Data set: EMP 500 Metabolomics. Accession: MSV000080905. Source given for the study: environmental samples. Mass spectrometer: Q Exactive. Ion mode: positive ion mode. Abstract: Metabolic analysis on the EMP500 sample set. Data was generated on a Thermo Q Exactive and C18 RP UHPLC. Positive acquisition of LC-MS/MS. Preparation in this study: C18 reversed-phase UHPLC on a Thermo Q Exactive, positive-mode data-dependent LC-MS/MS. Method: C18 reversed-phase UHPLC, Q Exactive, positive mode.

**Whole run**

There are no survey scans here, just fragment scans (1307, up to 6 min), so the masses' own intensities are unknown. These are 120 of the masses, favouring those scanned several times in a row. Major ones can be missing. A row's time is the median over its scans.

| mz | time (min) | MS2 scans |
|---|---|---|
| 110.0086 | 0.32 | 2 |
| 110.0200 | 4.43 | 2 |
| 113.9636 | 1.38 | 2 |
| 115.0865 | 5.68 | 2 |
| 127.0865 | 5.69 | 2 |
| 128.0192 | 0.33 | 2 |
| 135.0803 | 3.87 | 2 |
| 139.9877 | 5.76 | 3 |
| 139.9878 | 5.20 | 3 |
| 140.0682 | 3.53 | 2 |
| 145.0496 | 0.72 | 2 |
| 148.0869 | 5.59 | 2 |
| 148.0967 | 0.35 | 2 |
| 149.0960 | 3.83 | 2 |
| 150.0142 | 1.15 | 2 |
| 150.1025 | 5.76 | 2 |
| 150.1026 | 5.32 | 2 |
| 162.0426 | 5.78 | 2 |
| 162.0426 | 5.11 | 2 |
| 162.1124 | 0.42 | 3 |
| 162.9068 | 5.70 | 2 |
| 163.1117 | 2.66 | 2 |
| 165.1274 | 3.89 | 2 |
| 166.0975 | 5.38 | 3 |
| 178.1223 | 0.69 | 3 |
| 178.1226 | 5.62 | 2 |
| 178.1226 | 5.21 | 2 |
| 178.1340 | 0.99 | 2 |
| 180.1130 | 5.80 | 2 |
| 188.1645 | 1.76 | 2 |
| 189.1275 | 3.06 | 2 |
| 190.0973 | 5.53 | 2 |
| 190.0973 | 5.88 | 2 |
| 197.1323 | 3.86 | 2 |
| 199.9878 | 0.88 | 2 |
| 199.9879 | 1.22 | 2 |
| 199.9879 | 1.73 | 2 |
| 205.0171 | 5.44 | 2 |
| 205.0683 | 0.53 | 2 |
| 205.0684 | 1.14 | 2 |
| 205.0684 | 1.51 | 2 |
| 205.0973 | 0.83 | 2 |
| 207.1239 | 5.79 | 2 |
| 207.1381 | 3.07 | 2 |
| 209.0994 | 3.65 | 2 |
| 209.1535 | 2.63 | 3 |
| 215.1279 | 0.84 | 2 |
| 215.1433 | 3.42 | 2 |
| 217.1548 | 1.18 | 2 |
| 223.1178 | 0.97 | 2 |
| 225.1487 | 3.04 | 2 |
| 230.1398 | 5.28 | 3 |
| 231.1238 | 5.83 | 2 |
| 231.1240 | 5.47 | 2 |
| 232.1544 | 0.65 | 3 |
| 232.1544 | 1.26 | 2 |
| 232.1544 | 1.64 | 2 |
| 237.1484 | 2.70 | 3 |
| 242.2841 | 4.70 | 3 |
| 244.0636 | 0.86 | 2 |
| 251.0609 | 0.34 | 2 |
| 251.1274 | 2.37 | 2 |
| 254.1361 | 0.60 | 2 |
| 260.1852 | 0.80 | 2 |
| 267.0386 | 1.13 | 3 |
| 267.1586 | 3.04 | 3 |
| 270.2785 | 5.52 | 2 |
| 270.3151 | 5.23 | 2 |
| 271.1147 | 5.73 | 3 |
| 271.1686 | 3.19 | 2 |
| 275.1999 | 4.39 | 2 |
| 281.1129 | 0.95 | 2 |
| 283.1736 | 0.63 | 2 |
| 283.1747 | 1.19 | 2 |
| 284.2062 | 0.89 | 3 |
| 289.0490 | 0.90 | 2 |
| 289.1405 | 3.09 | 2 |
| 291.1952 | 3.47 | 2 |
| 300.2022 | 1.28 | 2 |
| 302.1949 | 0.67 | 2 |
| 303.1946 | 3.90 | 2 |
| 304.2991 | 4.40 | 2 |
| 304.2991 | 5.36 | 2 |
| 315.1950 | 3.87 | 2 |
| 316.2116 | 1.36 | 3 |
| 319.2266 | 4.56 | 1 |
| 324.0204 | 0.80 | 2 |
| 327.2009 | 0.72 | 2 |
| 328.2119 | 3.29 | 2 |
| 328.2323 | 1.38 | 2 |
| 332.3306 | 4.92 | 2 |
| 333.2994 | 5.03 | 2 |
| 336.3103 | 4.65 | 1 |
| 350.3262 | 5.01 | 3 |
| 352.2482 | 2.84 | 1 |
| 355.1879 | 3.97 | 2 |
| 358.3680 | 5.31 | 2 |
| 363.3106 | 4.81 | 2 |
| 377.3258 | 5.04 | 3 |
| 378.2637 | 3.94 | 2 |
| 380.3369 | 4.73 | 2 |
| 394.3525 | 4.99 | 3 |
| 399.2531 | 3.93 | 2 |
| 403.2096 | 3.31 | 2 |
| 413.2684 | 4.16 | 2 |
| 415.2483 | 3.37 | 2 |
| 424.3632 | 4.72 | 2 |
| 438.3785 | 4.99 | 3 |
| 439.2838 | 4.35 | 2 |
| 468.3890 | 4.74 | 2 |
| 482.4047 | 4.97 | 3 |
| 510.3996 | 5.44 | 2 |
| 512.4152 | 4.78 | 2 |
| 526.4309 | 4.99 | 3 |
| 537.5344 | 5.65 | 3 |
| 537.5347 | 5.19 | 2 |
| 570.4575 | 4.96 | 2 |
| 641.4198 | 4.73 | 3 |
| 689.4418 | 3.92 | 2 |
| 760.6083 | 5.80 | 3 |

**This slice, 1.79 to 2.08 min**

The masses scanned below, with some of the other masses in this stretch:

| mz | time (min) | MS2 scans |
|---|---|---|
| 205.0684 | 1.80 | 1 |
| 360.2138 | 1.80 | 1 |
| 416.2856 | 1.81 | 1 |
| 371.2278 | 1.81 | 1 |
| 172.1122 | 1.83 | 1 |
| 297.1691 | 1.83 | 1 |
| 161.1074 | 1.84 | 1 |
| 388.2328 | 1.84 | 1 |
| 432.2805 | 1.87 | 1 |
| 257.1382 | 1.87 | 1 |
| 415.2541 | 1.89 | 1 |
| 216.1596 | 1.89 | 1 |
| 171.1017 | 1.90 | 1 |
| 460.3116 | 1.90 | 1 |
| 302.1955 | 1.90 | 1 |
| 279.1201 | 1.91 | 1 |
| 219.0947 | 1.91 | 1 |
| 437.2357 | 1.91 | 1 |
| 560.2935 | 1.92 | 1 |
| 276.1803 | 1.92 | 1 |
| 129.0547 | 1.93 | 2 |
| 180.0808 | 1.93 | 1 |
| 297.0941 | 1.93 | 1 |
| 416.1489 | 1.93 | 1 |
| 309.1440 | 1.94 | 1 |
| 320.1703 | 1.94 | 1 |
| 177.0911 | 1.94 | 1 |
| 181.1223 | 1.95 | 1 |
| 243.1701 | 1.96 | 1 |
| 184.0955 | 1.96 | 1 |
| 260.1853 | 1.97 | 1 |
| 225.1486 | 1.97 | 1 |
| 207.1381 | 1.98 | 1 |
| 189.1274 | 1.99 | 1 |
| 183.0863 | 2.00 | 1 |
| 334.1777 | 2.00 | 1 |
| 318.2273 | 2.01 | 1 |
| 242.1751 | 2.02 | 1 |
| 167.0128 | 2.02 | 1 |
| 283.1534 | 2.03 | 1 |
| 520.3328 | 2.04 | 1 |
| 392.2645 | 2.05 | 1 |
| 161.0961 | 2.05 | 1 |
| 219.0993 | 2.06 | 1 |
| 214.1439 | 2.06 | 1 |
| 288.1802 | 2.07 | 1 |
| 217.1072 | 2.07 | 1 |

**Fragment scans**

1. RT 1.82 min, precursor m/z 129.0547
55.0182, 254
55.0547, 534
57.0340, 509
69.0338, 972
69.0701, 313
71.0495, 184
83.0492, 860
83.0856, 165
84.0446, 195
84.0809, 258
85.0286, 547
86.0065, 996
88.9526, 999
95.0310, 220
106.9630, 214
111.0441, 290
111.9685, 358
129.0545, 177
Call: Neutral losses: H2O to 111.0441, CH2O2 to 83.0492, C2H4O2 to 69.0338, C2H2O3 to 55.0547. By mass alone: 111.0441 C6H7O2+, 85.0286 C4H5O2+, 84.0446 C4H6NO+, 83.0492 C5H7O+, 71.0495 C4H7O+, 69.0701 C5H9+, 69.0338 C4H5O+, 57.0340 C3H5O+, 55.0547 C4H7+, 55.0182 C3H3O+. Formula: undetermined. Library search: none.

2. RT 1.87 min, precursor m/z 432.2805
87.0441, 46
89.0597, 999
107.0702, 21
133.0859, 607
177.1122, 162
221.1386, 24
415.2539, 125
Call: [M+NH4]+ of C18H38O10, probably Nonaethylene glycol, OCCOCCOCCOCCOCCOCCOCCOCCOCCO. Likely class: Organooxygen compounds.
Annotated peaks:
87.0441 = C4H7O2+
89.0597 = C4H9O2+
133.0859 = C6H13O3+
177.1122 = C8H17O4+
415.2539 = C18H39O10+
Candidates for C18H38O10 [M+NH4]+, with the chance of each:
Nonaethylene glycol, OCCOCCOCCOCCOCCOCCOCCOCCOCCO: 0.88
something else: 0.12

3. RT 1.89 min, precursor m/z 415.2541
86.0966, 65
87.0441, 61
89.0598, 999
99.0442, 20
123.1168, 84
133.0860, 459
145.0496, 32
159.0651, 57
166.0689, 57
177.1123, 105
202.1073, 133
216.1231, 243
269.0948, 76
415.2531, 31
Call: Elutes with scan 2, and together they fit one molecule, C18H38O10, as [M+NH4]+ there and [M+H]+ here. [M+H]+ of C18H38O10, probably Nonaethylene glycol, OCCOCCOCCOCCOCCOCCOCCOCCOCCO. Likely class: Organooxygen compounds.
Annotated peaks:
87.0441 = C4H7O2+
89.0598 = C4H9O2+
123.1168 = C9H15+
133.0860 = C6H13O3+
159.0651 = C7H11O4+
177.1123 = C8H17O4+
415.2531 = C18H39O10+ (precursor)
Candidates for C18H38O10 [M+H]+, with the chance of each:
Nonaethylene glycol, OCCOCCOCCOCCOCCOCCOCCOCCOCCO: 0.85
something else: 0.15

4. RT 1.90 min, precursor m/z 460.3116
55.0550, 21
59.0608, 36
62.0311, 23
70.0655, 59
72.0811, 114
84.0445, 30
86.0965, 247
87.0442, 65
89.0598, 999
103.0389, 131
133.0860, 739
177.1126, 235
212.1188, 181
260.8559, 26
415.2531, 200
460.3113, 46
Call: Ion formula probably C20H46NO10+. Likely class: Organooxygen compounds.
Annotated peaks:
87.0442 = C4H7O2+
89.0598 = C4H9O2+
103.0389 = C4H7O3+
133.0860 = C6H13O3+
177.1126 = C8H17O4+
212.1188 = C15H16O+•
415.2531 = C18H39O10+
460.3113 = C20H46NO10+ (precursor)

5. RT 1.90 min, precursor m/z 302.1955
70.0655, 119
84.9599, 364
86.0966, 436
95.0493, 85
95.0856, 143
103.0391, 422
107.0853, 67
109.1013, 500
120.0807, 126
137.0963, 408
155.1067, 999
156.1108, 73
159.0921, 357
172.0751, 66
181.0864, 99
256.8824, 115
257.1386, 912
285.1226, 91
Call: Ion formula probably C15H28NO5+.
Annotated peaks:
70.0655 = C4H8N+
86.0966 = C5H12N+
95.0493 = C6H7O+
95.0856 = C7H11+
103.0391 = C4H7O3+
107.0853 = C8H11+
109.1013 = C8H13+
120.0807 = C8H10N+
137.0963 = C9H13O+
155.1067 = C9H15O2+
257.1386 = C13H21O5+

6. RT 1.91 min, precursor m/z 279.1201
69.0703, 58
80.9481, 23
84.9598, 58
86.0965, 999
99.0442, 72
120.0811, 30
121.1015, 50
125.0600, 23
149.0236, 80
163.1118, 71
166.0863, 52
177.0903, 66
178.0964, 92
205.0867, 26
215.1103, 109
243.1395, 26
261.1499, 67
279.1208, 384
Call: By mass alone: 163.1118 C11H15O+, 99.0442 C5H7O2+, 86.0965 C5H12N+, 69.0703 C5H9+. Formula: undetermined. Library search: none.

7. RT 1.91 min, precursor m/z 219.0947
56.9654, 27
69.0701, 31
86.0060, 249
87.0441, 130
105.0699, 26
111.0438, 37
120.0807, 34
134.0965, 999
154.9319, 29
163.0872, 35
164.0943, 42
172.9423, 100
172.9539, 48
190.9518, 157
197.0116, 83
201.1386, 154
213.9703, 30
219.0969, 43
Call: Tentatively N-methyl-2-phenyl-1-(1,3-thiazol-2-yl)ethanamine, CNC(Cc1ccccc1)c1nccs1 (C12H14N2S, [M+H]+). Likely class: Benzene and substituted derivatives.
Annotated peaks:
86.0060 = C3H4NS+
134.0965 = C9H12N+
219.0969 = C12H15N2S+ (precursor)
Candidates for C12H14N2S [M+H]+, with the chance of each:
N-methyl-2-phenyl-1-(1,3-thiazol-2-yl)ethanamine, CNC(Cc1ccccc1)c1nccs1: 0.64
something else: 0.36

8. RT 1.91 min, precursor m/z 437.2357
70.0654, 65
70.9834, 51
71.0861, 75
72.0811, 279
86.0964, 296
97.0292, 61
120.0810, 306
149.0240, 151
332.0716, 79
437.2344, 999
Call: Comes out with scan 2, and together they fit one molecule, C18H38O10, as [M+NH4]+ there and [M+Na]+ here. Going by this scan only: By mass alone: 120.0810 C8H10N+, 97.0292 C5H5O2+, 86.0964 C5H12N+, 72.0811 C4H10N+, 71.0861 C5H11+, 70.0654 C4H8N+. Formula: undetermined. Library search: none.

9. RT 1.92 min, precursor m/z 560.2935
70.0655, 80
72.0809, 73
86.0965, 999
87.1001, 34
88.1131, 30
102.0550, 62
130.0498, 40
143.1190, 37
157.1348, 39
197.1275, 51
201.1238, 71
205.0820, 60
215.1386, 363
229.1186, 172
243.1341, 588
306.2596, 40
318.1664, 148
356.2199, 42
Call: Tentatively CCC(C)C(NC(=O)C(C)NC(=O)C(CC(C)C)NC(=O)C(N)CCC(=O)O)C(=O)NC(CC(=O)O)C(=O)O or a related isomer (C24H41N5O10, [M+H]+).
Annotated peaks:
70.0655 = C4H8N+
72.0809 = C4H10N+
86.0965 = C5H12N+
102.0550 = C4H8NO2+
130.0498 = C5H8NO3+
201.1238 = C9H17N2O3+
205.0820 = C7H13N2O5+
215.1386 = C10H19N2O3+
229.1186 = C10H17N2O4+
243.1341 = C11H19N2O4+
318.1664 = C13H24N3O6+

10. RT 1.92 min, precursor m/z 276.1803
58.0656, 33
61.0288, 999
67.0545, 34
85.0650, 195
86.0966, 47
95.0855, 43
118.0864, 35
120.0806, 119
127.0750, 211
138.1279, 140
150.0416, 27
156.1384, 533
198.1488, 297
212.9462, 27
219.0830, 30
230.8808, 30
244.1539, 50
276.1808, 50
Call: Ion formula probably C13H26NO5+.
Annotated peaks:
61.0288 = C2H5O2+
85.0650 = C5H9O+
86.0966 = C5H12N+
95.0855 = C7H11+
120.0806 = C8H10N+
127.0750 = C7H11O2+
138.1279 = C9H16N+
156.1384 = C9H18NO+
198.1488 = C11H20NO2+
244.1539 = C12H22NO4+
276.1808 = C13H26NO5+ (precursor)

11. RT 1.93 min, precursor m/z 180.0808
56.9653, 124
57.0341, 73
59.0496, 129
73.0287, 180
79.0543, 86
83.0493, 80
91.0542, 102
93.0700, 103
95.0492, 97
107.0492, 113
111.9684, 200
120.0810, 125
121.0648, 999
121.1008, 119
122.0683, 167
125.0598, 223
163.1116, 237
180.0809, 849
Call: Ion formula probably C13H10N+. Much of the strong signal is not assigned to this ion.

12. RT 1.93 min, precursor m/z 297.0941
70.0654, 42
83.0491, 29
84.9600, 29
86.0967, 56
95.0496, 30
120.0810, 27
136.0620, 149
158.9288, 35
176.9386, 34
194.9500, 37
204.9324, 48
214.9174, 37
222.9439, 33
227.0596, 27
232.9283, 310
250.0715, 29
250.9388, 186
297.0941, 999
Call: Likely inorganic or metal-containing ion.

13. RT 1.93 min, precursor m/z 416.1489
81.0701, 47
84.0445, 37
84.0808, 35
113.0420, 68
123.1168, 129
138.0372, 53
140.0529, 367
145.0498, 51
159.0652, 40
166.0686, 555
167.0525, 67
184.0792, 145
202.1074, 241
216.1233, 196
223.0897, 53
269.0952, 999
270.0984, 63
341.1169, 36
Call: By mass alone: 123.1168 C9H15+. Formula candidates: C17H26N3O7S+ 0.42. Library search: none.

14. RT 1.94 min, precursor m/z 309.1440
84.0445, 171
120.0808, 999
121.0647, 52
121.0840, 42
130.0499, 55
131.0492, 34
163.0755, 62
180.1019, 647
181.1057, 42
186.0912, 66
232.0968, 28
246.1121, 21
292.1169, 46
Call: Likely formula C15H20N2O5 ([M+H]+, ion C15H21N2O5+). Likely class: Carboxylic acids and derivatives.
Annotated peaks:
84.0445 = C4H6NO+
120.0808 = C8H10N+
121.0647 = C8H9O+
130.0499 = C5H8NO3+
163.0755 = C10H11O2+
180.1019 = C10H14NO2+
186.0912 = C12H12NO+
292.1169 = C15H18NO5+
Candidates for C15H20N2O5 [M+H]+, with the chance of each:
COC(=O)C(Cc1ccccc1)NC(=O)CCC(N)C(=O)O (in silico): 0.23
something else: 0.77

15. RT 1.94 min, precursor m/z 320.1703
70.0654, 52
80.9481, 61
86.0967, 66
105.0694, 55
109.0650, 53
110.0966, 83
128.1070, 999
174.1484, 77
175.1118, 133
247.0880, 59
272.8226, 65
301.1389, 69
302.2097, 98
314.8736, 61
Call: Formula candidates: C14H26NO7+ 0.59. Assuming C14H26NO7+: fragment formulas: 175.1118 C12H15O+, 174.1484 C9H20NO2+, 109.0650 C7H9O+, 105.0694 C8H9+. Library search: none.

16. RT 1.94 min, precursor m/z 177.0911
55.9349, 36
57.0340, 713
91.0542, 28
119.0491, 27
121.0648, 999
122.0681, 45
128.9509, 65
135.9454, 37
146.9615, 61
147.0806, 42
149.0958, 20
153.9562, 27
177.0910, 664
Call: The ion is C11H13O2+.
Annotated peaks:
57.0340 = C3H5O+
121.0648 = C8H9O+
147.0806 = C10H11O+
177.0910 = C11H13O2+ (precursor)

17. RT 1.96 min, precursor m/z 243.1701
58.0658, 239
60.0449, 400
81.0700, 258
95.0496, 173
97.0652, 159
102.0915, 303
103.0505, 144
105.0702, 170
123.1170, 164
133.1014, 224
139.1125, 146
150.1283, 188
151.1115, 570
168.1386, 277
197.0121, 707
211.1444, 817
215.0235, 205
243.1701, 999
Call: Ion formula probably C12H23N2O3+.
Annotated peaks:
58.0658 = C3H8N+
60.0449 = C2H6NO+
81.0700 = C6H9+
95.0496 = C6H7O+
97.0652 = C6H9O+
102.0915 = C5H12NO+
103.0505 = C3H7N2O2+
105.0702 = C8H9+
123.1170 = C9H15+
133.1014 = C10H13+
139.1125 = C9H15O+
150.1283 = C10H16N+
151.1115 = C10H15O+
168.1386 = C10H18NO+
211.1444 = C11H19N2O2+
243.1701 = C12H23N2O3+ (precursor)

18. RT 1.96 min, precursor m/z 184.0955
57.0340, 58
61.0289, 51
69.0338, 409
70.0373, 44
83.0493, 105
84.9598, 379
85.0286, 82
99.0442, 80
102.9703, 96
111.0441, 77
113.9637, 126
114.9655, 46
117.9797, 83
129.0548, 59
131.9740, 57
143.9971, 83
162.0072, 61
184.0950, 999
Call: By mass alone: 129.0548 C6H9O3+, 111.0441 C6H7O2+, 99.0442 C5H7O2+, 85.0286 C4H5O2+, 83.0493 C5H7O+, 69.0338 C4H5O+, 61.0289 C2H5O2+, 57.0340 C3H5O+. Formula: undetermined. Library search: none.

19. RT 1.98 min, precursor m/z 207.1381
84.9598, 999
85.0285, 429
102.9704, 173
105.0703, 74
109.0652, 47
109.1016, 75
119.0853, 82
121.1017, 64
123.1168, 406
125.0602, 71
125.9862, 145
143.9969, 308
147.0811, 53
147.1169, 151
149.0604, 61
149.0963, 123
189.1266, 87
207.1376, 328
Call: Likely formula C13H18O2 ([M+H]+, ion C13H19O2+). Much of the strong signal is not assigned to this ion.

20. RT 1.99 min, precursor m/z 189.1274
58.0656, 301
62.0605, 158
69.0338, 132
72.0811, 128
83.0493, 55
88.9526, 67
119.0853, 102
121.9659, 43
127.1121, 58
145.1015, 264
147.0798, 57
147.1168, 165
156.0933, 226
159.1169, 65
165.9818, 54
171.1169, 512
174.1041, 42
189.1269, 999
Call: Comes out with scan 19, and the two masses fit one molecule, C13H18O2, as [M+H]+ there and [M+H-H2O]+ here. That would make the ion C13H17O+.
Annotated peaks:
69.0338 = C4H5O+
83.0493 = C5H7O+
119.0853 = C9H11+
145.1015 = C11H13+
147.0798 = C10H11O+
147.1168 = C11H15+
156.0933 = C12H12+•
159.1169 = C12H15+
171.1169 = C13H15+
189.1269 = C13H17O+ (precursor)
Candidates for C13H16O [M+H]+, with the chance of each:
2-methyl-3-prop-2-enyl-1,6,7,7a-tetrahydroinden-5-one, C=CCC1=C(C)CC2CCC(=O)C=C12: 0.14
6,10-dimethyl-4-methylidenespiro[4.5]deca-6,9-dien-8-one, C=C1CCCC12C(C)=CC(=O)C=C2C: 0.09
4,6,10-trimethylspiro[4.5]deca-3,6,9-trien-8-one, CC1=CCCC12C(C)=CC(=O)C=C2C: 0.07
something else: 0.70

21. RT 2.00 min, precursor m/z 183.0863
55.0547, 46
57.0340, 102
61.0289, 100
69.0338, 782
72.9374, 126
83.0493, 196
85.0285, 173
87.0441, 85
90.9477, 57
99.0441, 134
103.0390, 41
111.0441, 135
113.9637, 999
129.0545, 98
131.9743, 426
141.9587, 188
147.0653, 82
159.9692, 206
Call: By mass alone: 61.0289 C2H5O2+. Formula: undetermined. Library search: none.

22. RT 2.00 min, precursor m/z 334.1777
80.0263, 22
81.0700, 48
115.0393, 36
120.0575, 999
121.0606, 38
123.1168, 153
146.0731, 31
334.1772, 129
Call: Likely formula C16H28ClNO4 ([M+H]+, ion C16H29ClNO4+).
Annotated peaks:
81.0700 = C6H9+
120.0575 = C5H11ClN+
123.1168 = C9H15+
334.1772 = C16H29ClNO4+ (precursor)
Candidates for C16H28ClNO4 [M+H]+, with the chance of each:
CC1(C)CC(OC(=O)CCCC(=O)O)CC(C)(C)N1CCCl (in silico): 0.14
something else: 0.86

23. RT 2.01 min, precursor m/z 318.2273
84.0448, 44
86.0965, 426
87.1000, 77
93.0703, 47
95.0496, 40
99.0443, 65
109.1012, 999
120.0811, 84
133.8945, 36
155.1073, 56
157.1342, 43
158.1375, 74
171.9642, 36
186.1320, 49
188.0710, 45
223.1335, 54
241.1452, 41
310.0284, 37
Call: Ion formula probably C16H32NO5+. This ion alone may not settle the call.
Annotated peaks:
84.0448 = C4H6NO+
86.0965 = C5H12N+
93.0703 = C7H9+
99.0443 = C5H7O2+
109.1012 = C8H13+
120.0811 = C8H10N+
155.1073 = C9H15O2+
223.1335 = C13H19O3+

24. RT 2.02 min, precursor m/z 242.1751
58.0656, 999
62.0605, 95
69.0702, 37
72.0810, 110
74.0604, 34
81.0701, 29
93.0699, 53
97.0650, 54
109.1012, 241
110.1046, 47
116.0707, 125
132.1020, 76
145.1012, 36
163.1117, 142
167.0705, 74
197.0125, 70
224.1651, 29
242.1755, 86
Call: Ion formula probably C13H24NO3+.
Annotated peaks:
58.0656 = C3H8N+
62.0605 = C2H8NO+
72.0810 = C4H10N+
93.0699 = C7H9+
97.0650 = C6H9O+
109.1012 = C8H13+
116.0707 = C5H10NO2+
132.1020 = C6H14NO2+
163.1117 = C11H15O+
242.1755 = C13H24NO3+ (precursor)

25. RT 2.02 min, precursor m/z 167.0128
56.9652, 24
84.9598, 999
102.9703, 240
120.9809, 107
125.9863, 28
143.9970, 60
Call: Likely inorganic or metal-containing ion.

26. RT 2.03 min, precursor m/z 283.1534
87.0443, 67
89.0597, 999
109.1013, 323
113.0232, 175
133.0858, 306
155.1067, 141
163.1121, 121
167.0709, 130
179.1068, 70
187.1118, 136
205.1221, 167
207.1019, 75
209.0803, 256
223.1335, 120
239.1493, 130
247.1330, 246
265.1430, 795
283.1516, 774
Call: The ion is C15H23O5+.
Annotated peaks:
87.0443 = C4H7O2+
89.0597 = C4H9O2+
109.1013 = C8H13+
113.0232 = C5H5O3+
133.0858 = C6H13O3+
155.1067 = C9H15O2+
163.1121 = C11H15O+
167.0709 = C9H11O3+
179.1068 = C11H15O2+
187.1118 = C13H15O+
205.1221 = C13H17O2+
207.1019 = C12H15O3+
209.0803 = C11H13O4+
223.1335 = C13H19O3+
247.1330 = C15H19O3+
265.1430 = C15H21O4+
283.1516 = C15H23O5+ (precursor)

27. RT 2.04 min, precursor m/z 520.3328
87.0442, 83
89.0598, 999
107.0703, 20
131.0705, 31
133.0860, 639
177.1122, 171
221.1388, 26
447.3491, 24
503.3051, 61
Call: undecaethylene glycol, C22H46O12, [M+NH4]+, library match (level 2). SMILES O(CCOCCOCCOCCOCCO)CCOCCOCCOCCOCCOCCO No standard was run, so an isomer is possible. (Organic oxygen compounds / Organooxygen compounds).
Annotated peaks:
87.0442 = C4H7O2+
89.0598 = C4H9O2+
131.0705 = C6H11O3+
133.0860 = C6H13O3+
177.1122 = C8H17O4+
221.1388 = C10H21O5+
503.3051 = C22H47O12+

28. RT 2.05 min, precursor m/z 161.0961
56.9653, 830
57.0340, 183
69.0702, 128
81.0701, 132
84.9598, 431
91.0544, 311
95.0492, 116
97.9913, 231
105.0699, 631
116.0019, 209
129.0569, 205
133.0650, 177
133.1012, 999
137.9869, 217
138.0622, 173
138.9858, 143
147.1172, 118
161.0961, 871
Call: The ion is C11H13O+. Possibly formed in the source.
Annotated peaks:
57.0340 = C3H5O+
69.0702 = C5H9+
81.0701 = C6H9+
91.0544 = C7H7+
95.0492 = C6H7O+
105.0699 = C8H9+
133.0650 = C9H9O+
133.1012 = C10H13+
161.0961 = C11H13O+ (precursor)

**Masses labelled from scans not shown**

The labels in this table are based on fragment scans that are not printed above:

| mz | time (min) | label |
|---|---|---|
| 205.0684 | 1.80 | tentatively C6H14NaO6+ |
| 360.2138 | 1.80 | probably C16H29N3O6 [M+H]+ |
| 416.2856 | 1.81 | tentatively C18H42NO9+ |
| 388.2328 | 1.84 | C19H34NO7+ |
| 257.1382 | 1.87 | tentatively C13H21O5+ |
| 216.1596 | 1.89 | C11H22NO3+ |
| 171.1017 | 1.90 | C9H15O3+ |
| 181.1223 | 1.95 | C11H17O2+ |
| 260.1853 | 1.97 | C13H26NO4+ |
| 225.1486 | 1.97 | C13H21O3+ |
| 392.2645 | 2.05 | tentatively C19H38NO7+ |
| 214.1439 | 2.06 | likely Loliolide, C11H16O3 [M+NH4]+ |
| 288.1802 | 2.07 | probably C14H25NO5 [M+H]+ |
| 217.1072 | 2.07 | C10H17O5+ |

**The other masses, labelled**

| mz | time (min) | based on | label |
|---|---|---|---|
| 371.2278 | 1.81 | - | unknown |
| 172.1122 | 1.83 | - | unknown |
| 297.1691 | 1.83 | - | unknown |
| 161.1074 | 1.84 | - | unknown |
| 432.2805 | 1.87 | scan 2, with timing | probably [M+NH4]+ of the molecule that gives 415.2541 (likely Nonaethylene glycol), usually a lab contaminant |
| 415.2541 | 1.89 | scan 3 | likely Nonaethylene glycol, C18H38O10 [M+H]+, usually a lab contaminant |
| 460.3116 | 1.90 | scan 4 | tentatively C20H46NO10+ |
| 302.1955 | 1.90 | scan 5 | tentatively C15H28NO5+ |
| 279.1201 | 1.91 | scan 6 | unknown |
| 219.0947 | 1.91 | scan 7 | tentatively N-methyl-2-phenyl-1-(1,3-thiazol-2-yl)ethanamine, C12H14N2S [M+H]+ |
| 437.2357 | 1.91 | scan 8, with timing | probably [M+Na]+ of the molecule that gives 415.2541 (likely Nonaethylene glycol), usually a lab contaminant |
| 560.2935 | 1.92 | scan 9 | tentatively CCC(C)C(NC(=O)C(C)NC(=O)C(CC(C)C)NC(=O)C(N)CCC(=O)O)C(=O)NC(CC(=O)O)C(=O)O or an isomer, C24H41N5O10 [M+H]+ |
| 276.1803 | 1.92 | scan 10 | tentatively C13H26NO5+ |
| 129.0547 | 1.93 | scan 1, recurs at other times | unknown (perhaps background, or a peak's tail) |
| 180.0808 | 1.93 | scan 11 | tentatively C13H10N+ (the spectrum may be mixed) |
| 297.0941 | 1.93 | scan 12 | probably an inorganic or metal-containing ion |
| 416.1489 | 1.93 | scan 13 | unknown |
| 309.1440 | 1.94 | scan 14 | probably C15H20N2O5 [M+H]+ |
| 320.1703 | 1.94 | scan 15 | unknown |
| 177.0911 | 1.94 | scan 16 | C11H13O2+ |
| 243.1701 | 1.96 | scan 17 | tentatively C12H23N2O3+ |
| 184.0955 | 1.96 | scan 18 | unknown |
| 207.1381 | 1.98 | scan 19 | probably C13H18O2 [M+H]+ (the spectrum may be mixed) |
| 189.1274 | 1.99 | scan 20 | probably C13H16O [M+H]+ |
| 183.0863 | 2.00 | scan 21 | unknown |
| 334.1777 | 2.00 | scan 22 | probably C16H28ClNO4 [M+H]+ |
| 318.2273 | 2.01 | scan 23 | tentatively C16H32NO5+ |
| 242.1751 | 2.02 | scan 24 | tentatively C13H24NO3+ |
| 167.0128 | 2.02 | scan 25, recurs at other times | probably an inorganic or metal-containing ion (perhaps background, or a peak's tail) |
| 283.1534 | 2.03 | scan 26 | C15H23O5+ |
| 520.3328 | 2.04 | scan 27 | putatively undecaethylene glycol, C22H46O12 [M+NH4]+, usually a lab contaminant |
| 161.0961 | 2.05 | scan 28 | C11H13O+ |
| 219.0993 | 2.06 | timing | probably [M+Na]+ of the molecule that gives 214.1439 (likely Loliolide) |

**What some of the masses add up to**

- At 1.89 min, 3 masses probably come from one molecule, likely Nonaethylene glycol (C18H38O10), usually a lab contaminant: 415.2541 [M+H]+, 437.2357 [M+Na]+ and 432.2805 [M+NH4]+.
- At 2.06 min, 2 masses probably come from one molecule, likely Loliolide (C11H16O3): 214.1439 [M+NH4]+ and 219.0993 [M+Na]+.